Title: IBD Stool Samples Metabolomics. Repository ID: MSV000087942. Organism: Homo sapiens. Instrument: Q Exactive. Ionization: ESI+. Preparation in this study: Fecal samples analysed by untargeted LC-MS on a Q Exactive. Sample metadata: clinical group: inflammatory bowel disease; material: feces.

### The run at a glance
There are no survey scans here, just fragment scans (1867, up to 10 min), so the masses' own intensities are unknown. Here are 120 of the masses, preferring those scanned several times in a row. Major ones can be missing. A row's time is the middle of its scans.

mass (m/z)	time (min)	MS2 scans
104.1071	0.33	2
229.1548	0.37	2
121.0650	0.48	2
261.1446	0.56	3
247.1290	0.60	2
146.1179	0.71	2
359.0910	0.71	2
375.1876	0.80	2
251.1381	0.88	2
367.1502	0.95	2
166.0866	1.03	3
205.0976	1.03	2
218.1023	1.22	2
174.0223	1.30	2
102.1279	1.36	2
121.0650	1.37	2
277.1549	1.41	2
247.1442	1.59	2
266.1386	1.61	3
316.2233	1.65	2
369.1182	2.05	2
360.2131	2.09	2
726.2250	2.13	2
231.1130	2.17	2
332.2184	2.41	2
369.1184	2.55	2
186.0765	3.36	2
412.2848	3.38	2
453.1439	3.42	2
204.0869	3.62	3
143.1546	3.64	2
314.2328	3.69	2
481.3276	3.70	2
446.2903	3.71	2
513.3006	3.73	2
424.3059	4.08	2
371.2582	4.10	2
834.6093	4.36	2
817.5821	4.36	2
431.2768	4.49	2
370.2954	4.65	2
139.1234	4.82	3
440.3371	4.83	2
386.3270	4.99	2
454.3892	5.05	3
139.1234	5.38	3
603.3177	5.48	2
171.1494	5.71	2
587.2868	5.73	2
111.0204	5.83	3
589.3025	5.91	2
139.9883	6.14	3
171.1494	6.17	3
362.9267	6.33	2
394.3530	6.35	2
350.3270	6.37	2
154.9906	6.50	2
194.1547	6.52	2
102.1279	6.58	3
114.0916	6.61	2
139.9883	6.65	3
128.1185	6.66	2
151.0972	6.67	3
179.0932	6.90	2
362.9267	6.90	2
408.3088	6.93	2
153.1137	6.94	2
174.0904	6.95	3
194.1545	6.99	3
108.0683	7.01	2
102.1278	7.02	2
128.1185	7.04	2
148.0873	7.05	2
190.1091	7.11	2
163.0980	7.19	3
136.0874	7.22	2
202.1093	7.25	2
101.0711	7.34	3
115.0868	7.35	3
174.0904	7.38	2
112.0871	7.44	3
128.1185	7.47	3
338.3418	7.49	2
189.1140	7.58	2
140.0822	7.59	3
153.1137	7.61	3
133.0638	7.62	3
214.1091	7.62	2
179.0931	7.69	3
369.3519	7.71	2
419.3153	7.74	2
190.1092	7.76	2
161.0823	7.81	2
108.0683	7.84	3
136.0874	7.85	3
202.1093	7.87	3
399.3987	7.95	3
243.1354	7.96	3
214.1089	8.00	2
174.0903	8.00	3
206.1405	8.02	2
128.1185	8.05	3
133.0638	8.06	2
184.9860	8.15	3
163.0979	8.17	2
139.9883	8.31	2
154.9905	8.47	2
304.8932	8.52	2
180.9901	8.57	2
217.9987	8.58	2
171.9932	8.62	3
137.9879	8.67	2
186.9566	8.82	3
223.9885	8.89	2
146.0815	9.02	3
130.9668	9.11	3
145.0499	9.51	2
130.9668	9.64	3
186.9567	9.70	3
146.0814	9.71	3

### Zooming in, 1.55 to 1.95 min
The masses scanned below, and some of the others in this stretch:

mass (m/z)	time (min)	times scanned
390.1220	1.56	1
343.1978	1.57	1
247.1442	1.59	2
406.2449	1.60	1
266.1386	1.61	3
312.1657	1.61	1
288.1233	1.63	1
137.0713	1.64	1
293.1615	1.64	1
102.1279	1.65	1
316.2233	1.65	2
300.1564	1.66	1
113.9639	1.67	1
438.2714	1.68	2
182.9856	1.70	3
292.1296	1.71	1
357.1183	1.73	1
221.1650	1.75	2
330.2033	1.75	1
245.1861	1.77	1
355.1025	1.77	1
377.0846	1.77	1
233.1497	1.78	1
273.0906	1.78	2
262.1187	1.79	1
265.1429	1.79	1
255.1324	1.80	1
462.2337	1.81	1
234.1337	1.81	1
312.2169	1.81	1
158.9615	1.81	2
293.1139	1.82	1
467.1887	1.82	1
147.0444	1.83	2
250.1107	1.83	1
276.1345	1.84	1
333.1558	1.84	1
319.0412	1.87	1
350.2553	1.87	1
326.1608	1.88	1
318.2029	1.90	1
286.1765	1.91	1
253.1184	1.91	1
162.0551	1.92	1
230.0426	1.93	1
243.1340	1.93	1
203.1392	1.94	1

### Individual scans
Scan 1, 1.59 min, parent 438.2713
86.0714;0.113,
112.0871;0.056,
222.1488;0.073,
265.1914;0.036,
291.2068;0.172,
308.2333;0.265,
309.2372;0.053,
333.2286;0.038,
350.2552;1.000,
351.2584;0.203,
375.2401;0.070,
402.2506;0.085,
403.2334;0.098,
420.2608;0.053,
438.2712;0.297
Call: Ranked ion formulas (unconfirmed): C21H36N5O5+, score 0.52. If right, neutral C21H35N5O5, [M+H]+. If C21H36N5O5+: peaks explained: 420.2608 C21H34N5O4+, 403.2334 C21H31N4O4+, 402.2506 C21H32N5O3+, 375.2401 C20H31N4O3+, 350.2552 C18H32N5O2+, 308.2333 C17H30N3O2+, 291.2068 C17H27N2O2+, 222.1488 C13H20NO2+, 112.0871 C5H10N3+, 86.0714 C3H8N3+. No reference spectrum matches.

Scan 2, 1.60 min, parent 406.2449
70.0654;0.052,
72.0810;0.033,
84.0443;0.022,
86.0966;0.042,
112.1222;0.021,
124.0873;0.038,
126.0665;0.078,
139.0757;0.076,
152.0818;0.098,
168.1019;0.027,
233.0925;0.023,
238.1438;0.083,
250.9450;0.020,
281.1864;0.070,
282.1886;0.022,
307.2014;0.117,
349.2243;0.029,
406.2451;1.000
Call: Likely formula C20H31N5O4 ([M+H]+, ion C20H32N5O4+).
Peak assignments:
  406.2451: precursor
  349.2243: C18H29N4O3+
  307.2014: C17H27N2O3+
  281.1864: C15H25N2O3+
  238.1438: C13H20NO3+
  233.0925: C12H13N2O3+
  168.1019: C9H14NO2+
  152.0818: C7H10N3O+
  139.0757: C8H11O2+
  126.0665: C5H8N3O+
  124.0873: C6H10N3+
  86.0966: C5H12N+
  84.0443: C4H6NO+
  72.0810: C4H10N+
  70.0654: C4H8N+

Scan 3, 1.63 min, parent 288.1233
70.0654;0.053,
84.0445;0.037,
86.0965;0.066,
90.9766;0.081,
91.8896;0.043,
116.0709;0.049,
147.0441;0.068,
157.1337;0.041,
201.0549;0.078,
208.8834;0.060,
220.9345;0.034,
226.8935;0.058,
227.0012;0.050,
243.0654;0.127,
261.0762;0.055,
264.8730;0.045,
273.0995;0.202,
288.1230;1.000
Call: Tentative composition C16H18NO4+.
Peak assignments:
  288.1230: precursor
  273.0995: C15H15NO4+•
  243.0654: C14H11O4+
  201.0549: C12H9O3+
  147.0441: C9H7O2+
  116.0709: C5H10NO2+
  86.0965: C5H12N+
  84.0445: C4H6NO+
  70.0654: C4H8N+

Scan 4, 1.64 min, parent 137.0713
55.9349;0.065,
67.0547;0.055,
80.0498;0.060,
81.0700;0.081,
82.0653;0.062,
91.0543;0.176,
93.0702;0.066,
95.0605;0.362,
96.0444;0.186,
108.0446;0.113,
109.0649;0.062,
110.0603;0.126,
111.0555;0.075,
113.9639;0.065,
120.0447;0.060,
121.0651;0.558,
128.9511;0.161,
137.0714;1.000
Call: The ion is C7H9N2O+.

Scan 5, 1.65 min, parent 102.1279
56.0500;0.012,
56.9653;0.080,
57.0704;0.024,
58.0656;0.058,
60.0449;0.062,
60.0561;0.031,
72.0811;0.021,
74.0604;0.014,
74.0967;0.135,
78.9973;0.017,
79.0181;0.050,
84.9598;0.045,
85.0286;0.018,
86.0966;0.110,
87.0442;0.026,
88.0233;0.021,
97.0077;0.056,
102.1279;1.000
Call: Tentatively Triethylamine, CCN(CC)CC (C6H15N, [M+H]+).

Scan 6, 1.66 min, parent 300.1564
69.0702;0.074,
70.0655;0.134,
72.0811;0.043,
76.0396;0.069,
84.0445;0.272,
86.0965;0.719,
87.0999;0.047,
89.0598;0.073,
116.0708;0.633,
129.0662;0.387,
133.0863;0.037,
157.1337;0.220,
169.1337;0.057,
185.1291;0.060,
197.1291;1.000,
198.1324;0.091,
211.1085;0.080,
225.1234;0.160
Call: Likely formula C13H21N3O5 ([M+H]+, ion C13H22N3O5+).
Peak assignments:
  225.1234: C11H17N2O3+
  211.1085: C10H15N2O3+
  197.1291: C10H17N2O2+
  185.1291: C9H17N2O2+
  169.1337: C9H17N2O+
  157.1337: C8H17N2O+
  129.0662: C5H9N2O2+
  116.0708: C5H10NO2+
  89.0598: C4H9O2+
  86.0965: C5H12N+
  84.0445: C4H6NO+
  76.0396: C2H6NO2+
  72.0811: C4H10N+
  70.0655: C4H8N+
  69.0702: C5H9+

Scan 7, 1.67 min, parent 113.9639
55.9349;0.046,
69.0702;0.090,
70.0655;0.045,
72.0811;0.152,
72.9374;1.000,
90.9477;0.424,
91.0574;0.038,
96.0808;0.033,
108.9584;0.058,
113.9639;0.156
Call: Probably not a sample metabolite as such: iron adduct ion, FeC2H4NO+.

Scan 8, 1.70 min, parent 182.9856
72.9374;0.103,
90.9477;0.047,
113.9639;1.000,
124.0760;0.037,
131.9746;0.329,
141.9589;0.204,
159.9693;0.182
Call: Reads as inorganic or metal-containing ion.

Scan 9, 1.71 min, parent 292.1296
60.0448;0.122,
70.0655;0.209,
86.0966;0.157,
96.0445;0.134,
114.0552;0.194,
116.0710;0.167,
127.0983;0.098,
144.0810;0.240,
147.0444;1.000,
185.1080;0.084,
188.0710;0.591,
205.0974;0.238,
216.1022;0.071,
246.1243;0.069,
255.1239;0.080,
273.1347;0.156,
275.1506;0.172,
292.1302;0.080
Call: Likely NC(CO)C(=O)NC(Cc1c[nH]c2ccccc12)C(=O)O or a close isomer (C14H17N3O4, [M+H]+).
Peak assignments:
  292.1302: precursor
  246.1243: C13H16N3O2+
  216.1022: C13H14NO2+
  205.0974: C11H13N2O2+
  188.0710: C11H10NO2+
  185.1080: C12H13N2+
  147.0444: C9H7O2+
  144.0810: C10H10N+
  116.0710: C5H10NO2+
  114.0552: C5H8NO2+
  96.0445: C5H6NO+
  86.0966: C5H12N+
  70.0655: C4H8N+
  60.0448: C2H6NO+

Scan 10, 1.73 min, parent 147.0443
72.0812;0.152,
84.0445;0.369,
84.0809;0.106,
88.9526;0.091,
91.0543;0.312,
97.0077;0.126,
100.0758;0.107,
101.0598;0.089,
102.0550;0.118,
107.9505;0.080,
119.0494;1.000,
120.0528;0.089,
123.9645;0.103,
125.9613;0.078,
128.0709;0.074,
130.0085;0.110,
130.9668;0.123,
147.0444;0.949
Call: Losses from the precursor: CO to 119.0494. Small ions: 100.0758 C5H10NO+, 91.0543 C7H7+, 84.0809 C5H10N+, 84.0445 C4H6NO+, 72.0812 C4H10N+. Possible markers: 91.0543 (benzyl or tropylium), 84.0445 (glutamate or glutamine fragment). No confident formula. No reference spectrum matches.

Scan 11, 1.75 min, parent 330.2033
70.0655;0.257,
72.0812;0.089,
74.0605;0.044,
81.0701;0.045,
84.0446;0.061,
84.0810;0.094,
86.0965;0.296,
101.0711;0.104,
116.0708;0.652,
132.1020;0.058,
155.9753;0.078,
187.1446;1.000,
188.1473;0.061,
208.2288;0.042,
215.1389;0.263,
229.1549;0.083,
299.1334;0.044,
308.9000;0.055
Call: Likely formula C15H27N3O5 ([M+H]+, ion C15H28N3O5+).
Candidates for C15H27N3O5 [M+H]+, with the chance of each:
  17% Thr-Ile-Pro, CCC(C)C(NC(=O)C(N)C(C)O)C(=O)N1CCCC1C(=O)O
  9% Thr-Leu-Pro, CC(C)CC(NC(=O)C(N)C(C)O)C(=O)N1CCCC1C(=O)O
  74% something else
Peak assignments:
  229.1549: C11H21N2O3+
  215.1389: C10H19N2O3+
  187.1446: C9H19N2O2+
  132.1020: C6H14NO2+
  116.0708: C5H10NO2+
  101.0711: C4H9N2O+
  86.0965: C5H12N+
  84.0810: C5H10N+
  84.0446: C4H6NO+
  81.0701: C6H9+
  74.0605: C3H8NO+
  72.0812: C4H10N+
  70.0655: C4H8N+

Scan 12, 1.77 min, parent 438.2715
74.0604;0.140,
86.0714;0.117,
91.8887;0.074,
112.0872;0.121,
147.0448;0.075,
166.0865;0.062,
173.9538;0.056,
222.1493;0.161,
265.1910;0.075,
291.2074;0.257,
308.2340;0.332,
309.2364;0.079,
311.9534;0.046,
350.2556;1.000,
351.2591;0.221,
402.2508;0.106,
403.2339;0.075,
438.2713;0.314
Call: Losses from the precursor: 2 H2O to 402.2508. Small ions: 112.0872 C5H10N3+, 86.0714 C3H8N3+, 74.0604 C3H8NO+. Ranked ion formulas (unconfirmed): C21H36N5O5+, score 0.29. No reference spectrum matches.

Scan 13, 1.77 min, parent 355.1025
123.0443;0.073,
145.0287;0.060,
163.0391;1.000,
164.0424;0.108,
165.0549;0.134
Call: The ion is C16H19O9+.
Peak assignments:
  165.0549: C9H9O3+
  163.0391: C9H7O3+
  145.0287: C9H5O2+
  123.0443: C7H7O2+

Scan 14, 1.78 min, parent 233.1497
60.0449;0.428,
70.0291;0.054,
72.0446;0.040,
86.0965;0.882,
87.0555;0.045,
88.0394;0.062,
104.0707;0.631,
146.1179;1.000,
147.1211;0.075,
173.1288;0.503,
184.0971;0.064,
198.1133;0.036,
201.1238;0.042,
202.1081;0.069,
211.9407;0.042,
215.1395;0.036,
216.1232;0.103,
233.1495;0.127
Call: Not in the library, but it fragments like Ser-Ile (CCC(C)C(NC(=O)C(N)CO)C(=O)O) offset by +14.0157 = +CH2. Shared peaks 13, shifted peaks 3. That gives C10H20N2O4 ([M+H]+). The scaffold is a hypothesis.
Peak assignments:
  233.1495: precursor
  216.1232: C10H18NO4+
  215.1395: C10H19N2O3+
  202.1081: C9H16NO4+
  201.1238: C9H17N2O3+
  173.1288: C8H17N2O2+
  146.1179: C7H16NO2+
  88.0394: C3H6NO2+
  87.0555: C3H7N2O+
  86.0965: C5H12N+
  60.0449: C2H6NO+

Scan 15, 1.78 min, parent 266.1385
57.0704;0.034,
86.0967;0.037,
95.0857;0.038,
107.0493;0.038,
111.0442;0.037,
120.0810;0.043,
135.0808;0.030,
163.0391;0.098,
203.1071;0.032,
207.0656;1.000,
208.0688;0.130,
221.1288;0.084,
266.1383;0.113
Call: Likely formula C14H20NO4 ([M]+, ion C14H20NO4+).
Candidates for C14H20NO4 [M]+, with the chance of each:
  31% Caffeoylcholine, C[N+](C)(C)CCOC(=O)C=Cc1ccc(O)c(O)c1
  69% something else
Peak assignments:
  266.1383: precursor
  207.0656: C11H11O4+
  163.0391: C9H7O3+
  120.0810: C8H10N+

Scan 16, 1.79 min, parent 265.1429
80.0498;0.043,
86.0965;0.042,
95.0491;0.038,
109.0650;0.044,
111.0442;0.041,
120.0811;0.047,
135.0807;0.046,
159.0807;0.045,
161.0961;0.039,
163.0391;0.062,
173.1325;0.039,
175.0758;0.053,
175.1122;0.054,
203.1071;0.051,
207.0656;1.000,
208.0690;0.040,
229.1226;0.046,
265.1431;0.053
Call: Likely formula C15H20O4 ([M+H]+, ion C15H21O4+).
Peak assignments:
  265.1431: precursor
  229.1226: C15H17O2+
  207.0656: C11H11O4+
  203.1071: C13H15O2+
  175.1122: C12H15O+
  175.0758: C11H11O2+
  163.0391: C9H7O3+
  159.0807: C11H11O+
  135.0807: C9H11O+
  111.0442: C6H7O2+
  109.0650: C7H9O+

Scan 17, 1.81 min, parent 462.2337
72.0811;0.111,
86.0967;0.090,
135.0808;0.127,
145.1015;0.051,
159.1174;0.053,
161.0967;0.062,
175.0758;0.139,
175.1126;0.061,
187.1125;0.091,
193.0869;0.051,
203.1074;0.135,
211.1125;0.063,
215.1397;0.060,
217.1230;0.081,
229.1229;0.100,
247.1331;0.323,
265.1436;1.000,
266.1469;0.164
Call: The ion is C21H36NO10+.
Peak assignments:
  265.1436: C15H21O4+
  247.1331: C15H19O3+
  229.1229: C15H17O2+
  217.1230: C14H17O2+
  211.1125: C15H15O+
  203.1074: C13H15O2+
  193.0869: C11H13O3+
  187.1125: C13H15O+
  175.1126: C12H15O+
  175.0758: C11H11O2+
  161.0967: C11H13O+
  159.1174: C12H15+
  145.1015: C11H13+
  135.0808: C9H11O+

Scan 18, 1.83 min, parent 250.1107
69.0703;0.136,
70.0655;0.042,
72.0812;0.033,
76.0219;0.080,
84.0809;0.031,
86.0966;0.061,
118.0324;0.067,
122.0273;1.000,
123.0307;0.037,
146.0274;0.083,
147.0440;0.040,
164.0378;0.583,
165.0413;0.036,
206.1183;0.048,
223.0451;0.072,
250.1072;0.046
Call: Likely formula C10H19NO4S ([M+H]+, ion C10H20NO4S+).
Candidates for C10H19NO4S [M+H]+, with the chance of each:
  17% N-acetylfelinine*, CC(=O)NC(CSC(C)(C)CCO)C(=O)O
  4% CC(=O)NC(CSCCC(C)(C)O)C(=O)O
  79% something else
Peak assignments:
  164.0378: C5H10NO3S+
  146.0274: C5H8NO2S+
  122.0273: C3H8NO2S+
  118.0324: C4H8NOS+
  86.0966: C5H12N+
  76.0219: C2H6NS+
  70.0655: C4H8N+
  69.0703: C5H9+

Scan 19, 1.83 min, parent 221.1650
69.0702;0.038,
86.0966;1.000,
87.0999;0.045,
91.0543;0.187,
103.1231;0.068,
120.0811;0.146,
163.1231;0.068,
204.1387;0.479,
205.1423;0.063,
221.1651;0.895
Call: Likely formula C13H20N2O ([M+H]+, ion C13H21N2O+).
Candidates for C13H20N2O [M+H]+, with the chance of each:
  23% N-(5-aminopentyl)-2-phenylacetamide, NCCCCCNC(=O)Cc1ccccc1 (in silico)
  77% something else
Peak assignments:
  221.1651: precursor
  204.1387: C13H18NO+
  163.1231: C10H15N2+
  120.0811: C8H10N+
  103.1231: C5H15N2+
  91.0543: C7H7+
  86.0966: C5H12N+

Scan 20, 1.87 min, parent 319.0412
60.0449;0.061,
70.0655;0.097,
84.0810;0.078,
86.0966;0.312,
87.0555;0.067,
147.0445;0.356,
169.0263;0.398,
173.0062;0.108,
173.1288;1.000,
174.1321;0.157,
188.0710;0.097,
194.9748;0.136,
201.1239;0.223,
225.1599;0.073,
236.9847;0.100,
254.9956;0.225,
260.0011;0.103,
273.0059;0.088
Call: Small ions: 87.0555 C3H7N2O+, 86.0966 C5H12N+, 84.0810 C5H10N+, 70.0655 C4H8N+, 60.0449 C2H6NO+. Possible markers: 86.0966 (leucine or isoleucine immonium). No confident formula. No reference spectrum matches.

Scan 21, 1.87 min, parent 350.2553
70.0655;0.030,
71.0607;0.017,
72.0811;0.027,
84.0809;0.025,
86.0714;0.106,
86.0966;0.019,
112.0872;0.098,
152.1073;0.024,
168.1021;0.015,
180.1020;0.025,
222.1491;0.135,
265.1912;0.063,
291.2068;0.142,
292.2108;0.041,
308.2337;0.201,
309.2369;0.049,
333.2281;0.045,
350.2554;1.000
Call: Likely formula C18H31N5O2 ([M+H]+, ion C18H32N5O2+).
Candidates for C18H31N5O2 [M+H]+, with the chance of each:
  19% N=C(N)N1CCN(CCCCN2C(=O)CC3(CCCC3)CC2=O)CC1 (in silico)
  81% something else
Peak assignments:
  350.2554: precursor
  333.2281: C18H29N4O2+
  308.2337: C17H30N3O2+
  291.2068: C17H27N2O2+
  265.1912: C15H25N2O2+
  222.1491: C13H20NO2+
  180.1020: C10H14NO2+
  168.1021: C9H14NO2+
  152.1073: C9H14NO+
  112.0872: C5H10N3+
  86.0966: C5H12N+
  86.0714: C3H8N3+
  84.0809: C5H10N+
  72.0811: C4H10N+
  71.0607: C3H7N2+
  70.0655: C4H8N+

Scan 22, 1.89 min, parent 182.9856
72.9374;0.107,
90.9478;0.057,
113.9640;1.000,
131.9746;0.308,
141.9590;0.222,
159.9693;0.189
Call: Reads as inorganic or metal-containing ion.

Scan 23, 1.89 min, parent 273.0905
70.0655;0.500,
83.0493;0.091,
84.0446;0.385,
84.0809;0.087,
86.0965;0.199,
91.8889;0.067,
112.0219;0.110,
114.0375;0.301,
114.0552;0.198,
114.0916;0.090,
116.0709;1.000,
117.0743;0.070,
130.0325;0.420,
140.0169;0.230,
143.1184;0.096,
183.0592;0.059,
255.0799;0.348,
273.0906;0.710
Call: The ion is C11H17N2O4S+.
Peak assignments:
  273.0906: precursor
  255.0799: C11H15N2O3S+
  183.0592: C8H11N2OS+
  143.1184: C7H15N2O+
  140.0169: C6H6NOS+
  130.0325: C5H8NOS+
  116.0709: C5H10NO2+
  114.0916: C6H12NO+
  114.0552: C5H8NO2+
  114.0375: C5H8NS+
  112.0219: C5H6NS+
  86.0965: C5H12N+
  84.0809: C5H10N+
  84.0446: C4H6NO+
  83.0493: C5H7O+
  70.0655: C4H8N+

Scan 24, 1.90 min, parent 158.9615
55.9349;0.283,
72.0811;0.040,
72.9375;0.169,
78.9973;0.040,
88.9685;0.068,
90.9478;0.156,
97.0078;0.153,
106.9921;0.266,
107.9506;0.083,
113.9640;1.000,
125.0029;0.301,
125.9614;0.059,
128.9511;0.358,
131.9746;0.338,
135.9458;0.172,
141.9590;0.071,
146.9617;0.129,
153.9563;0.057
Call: Reads as salt cluster ion.

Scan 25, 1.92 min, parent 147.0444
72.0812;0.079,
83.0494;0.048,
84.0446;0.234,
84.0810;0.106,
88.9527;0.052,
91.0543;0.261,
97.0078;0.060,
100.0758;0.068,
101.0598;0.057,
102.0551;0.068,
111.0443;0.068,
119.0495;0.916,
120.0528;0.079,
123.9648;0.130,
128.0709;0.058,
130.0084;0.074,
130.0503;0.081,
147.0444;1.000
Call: Losses from the precursor: CO to 119.0495. Small ions: 100.0758 C5H10NO+, 91.0543 C7H7+, 84.0810 C5H10N+, 84.0446 C4H6NO+, 83.0494 C5H7O+, 72.0812 C4H10N+. Possible markers: 91.0543 (benzyl or tropylium), 84.0446 (glutamate or glutamine fragment). No confident formula. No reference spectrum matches.

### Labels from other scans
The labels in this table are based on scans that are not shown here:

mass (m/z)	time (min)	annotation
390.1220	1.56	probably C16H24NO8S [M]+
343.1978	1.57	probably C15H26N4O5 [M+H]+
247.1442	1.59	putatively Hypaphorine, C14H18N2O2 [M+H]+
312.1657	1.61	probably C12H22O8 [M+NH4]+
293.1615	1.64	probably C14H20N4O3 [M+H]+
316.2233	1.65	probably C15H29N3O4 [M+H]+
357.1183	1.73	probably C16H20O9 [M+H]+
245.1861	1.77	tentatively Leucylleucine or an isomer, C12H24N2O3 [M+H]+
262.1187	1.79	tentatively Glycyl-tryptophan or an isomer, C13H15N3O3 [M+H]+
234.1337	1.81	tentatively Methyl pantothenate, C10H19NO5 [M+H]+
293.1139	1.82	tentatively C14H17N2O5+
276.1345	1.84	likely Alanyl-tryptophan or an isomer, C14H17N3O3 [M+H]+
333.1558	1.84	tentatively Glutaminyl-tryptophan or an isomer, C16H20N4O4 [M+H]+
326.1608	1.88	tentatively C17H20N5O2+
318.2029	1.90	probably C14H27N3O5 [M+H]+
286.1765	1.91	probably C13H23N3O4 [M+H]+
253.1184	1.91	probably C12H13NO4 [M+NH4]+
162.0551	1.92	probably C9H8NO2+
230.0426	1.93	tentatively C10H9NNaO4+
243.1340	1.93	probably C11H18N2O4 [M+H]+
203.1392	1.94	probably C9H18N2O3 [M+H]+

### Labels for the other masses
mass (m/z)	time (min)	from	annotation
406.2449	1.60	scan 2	probably C20H31N5O4 [M+H]+
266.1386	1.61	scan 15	probably C14H20NO4 [M]+
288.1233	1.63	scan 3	tentatively C16H18NO4+
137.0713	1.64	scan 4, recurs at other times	probably C7H9N2O+ (perhaps background, or a peak's tail)
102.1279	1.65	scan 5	tentatively Triethylamine, C6H15N [M+H]+, usually a lab contaminant
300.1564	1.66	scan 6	probably C13H21N3O5 [M+H]+
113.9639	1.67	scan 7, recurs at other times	probably an iron adduct ion (perhaps background, or a peak's tail)
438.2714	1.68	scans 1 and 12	unlabelled
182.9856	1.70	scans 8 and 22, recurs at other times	probably an inorganic or metal-containing ion (perhaps background, or a peak's tail)
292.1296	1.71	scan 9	likely NC(CO)C(=O)NC(Cc1c[nH]c2ccccc12)C(=O)O or an isomer, C14H17N3O4 [M+H]+
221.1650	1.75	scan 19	probably C13H20N2O [M+H]+
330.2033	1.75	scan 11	probably C15H27N3O5 [M+H]+
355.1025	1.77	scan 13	C16H19O9+
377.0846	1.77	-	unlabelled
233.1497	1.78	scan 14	probably C10H20N2O4 [M+H]+
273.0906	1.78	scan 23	C11H17N2O4S+
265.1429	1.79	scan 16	probably C15H20O4 [M+H]+
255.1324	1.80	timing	probably [M+Na]+ of the molecule that gives 233.1497 (C10H20N2O4)
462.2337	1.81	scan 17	C21H36NO10+
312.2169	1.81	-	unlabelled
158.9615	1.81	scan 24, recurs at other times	probably a salt cluster ion (perhaps background, or a peak's tail)
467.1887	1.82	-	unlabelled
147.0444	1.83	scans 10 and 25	unlabelled
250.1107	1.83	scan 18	probably C10H19NO4S [M+H]+
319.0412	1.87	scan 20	unlabelled
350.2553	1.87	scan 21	probably C18H31N5O2 [M+H]+

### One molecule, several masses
- At 1.78 min, 2 masses probably come from one molecule, C10H20N2O4: 233.1497 [M+H]+ and 255.1324 [M+Na]+.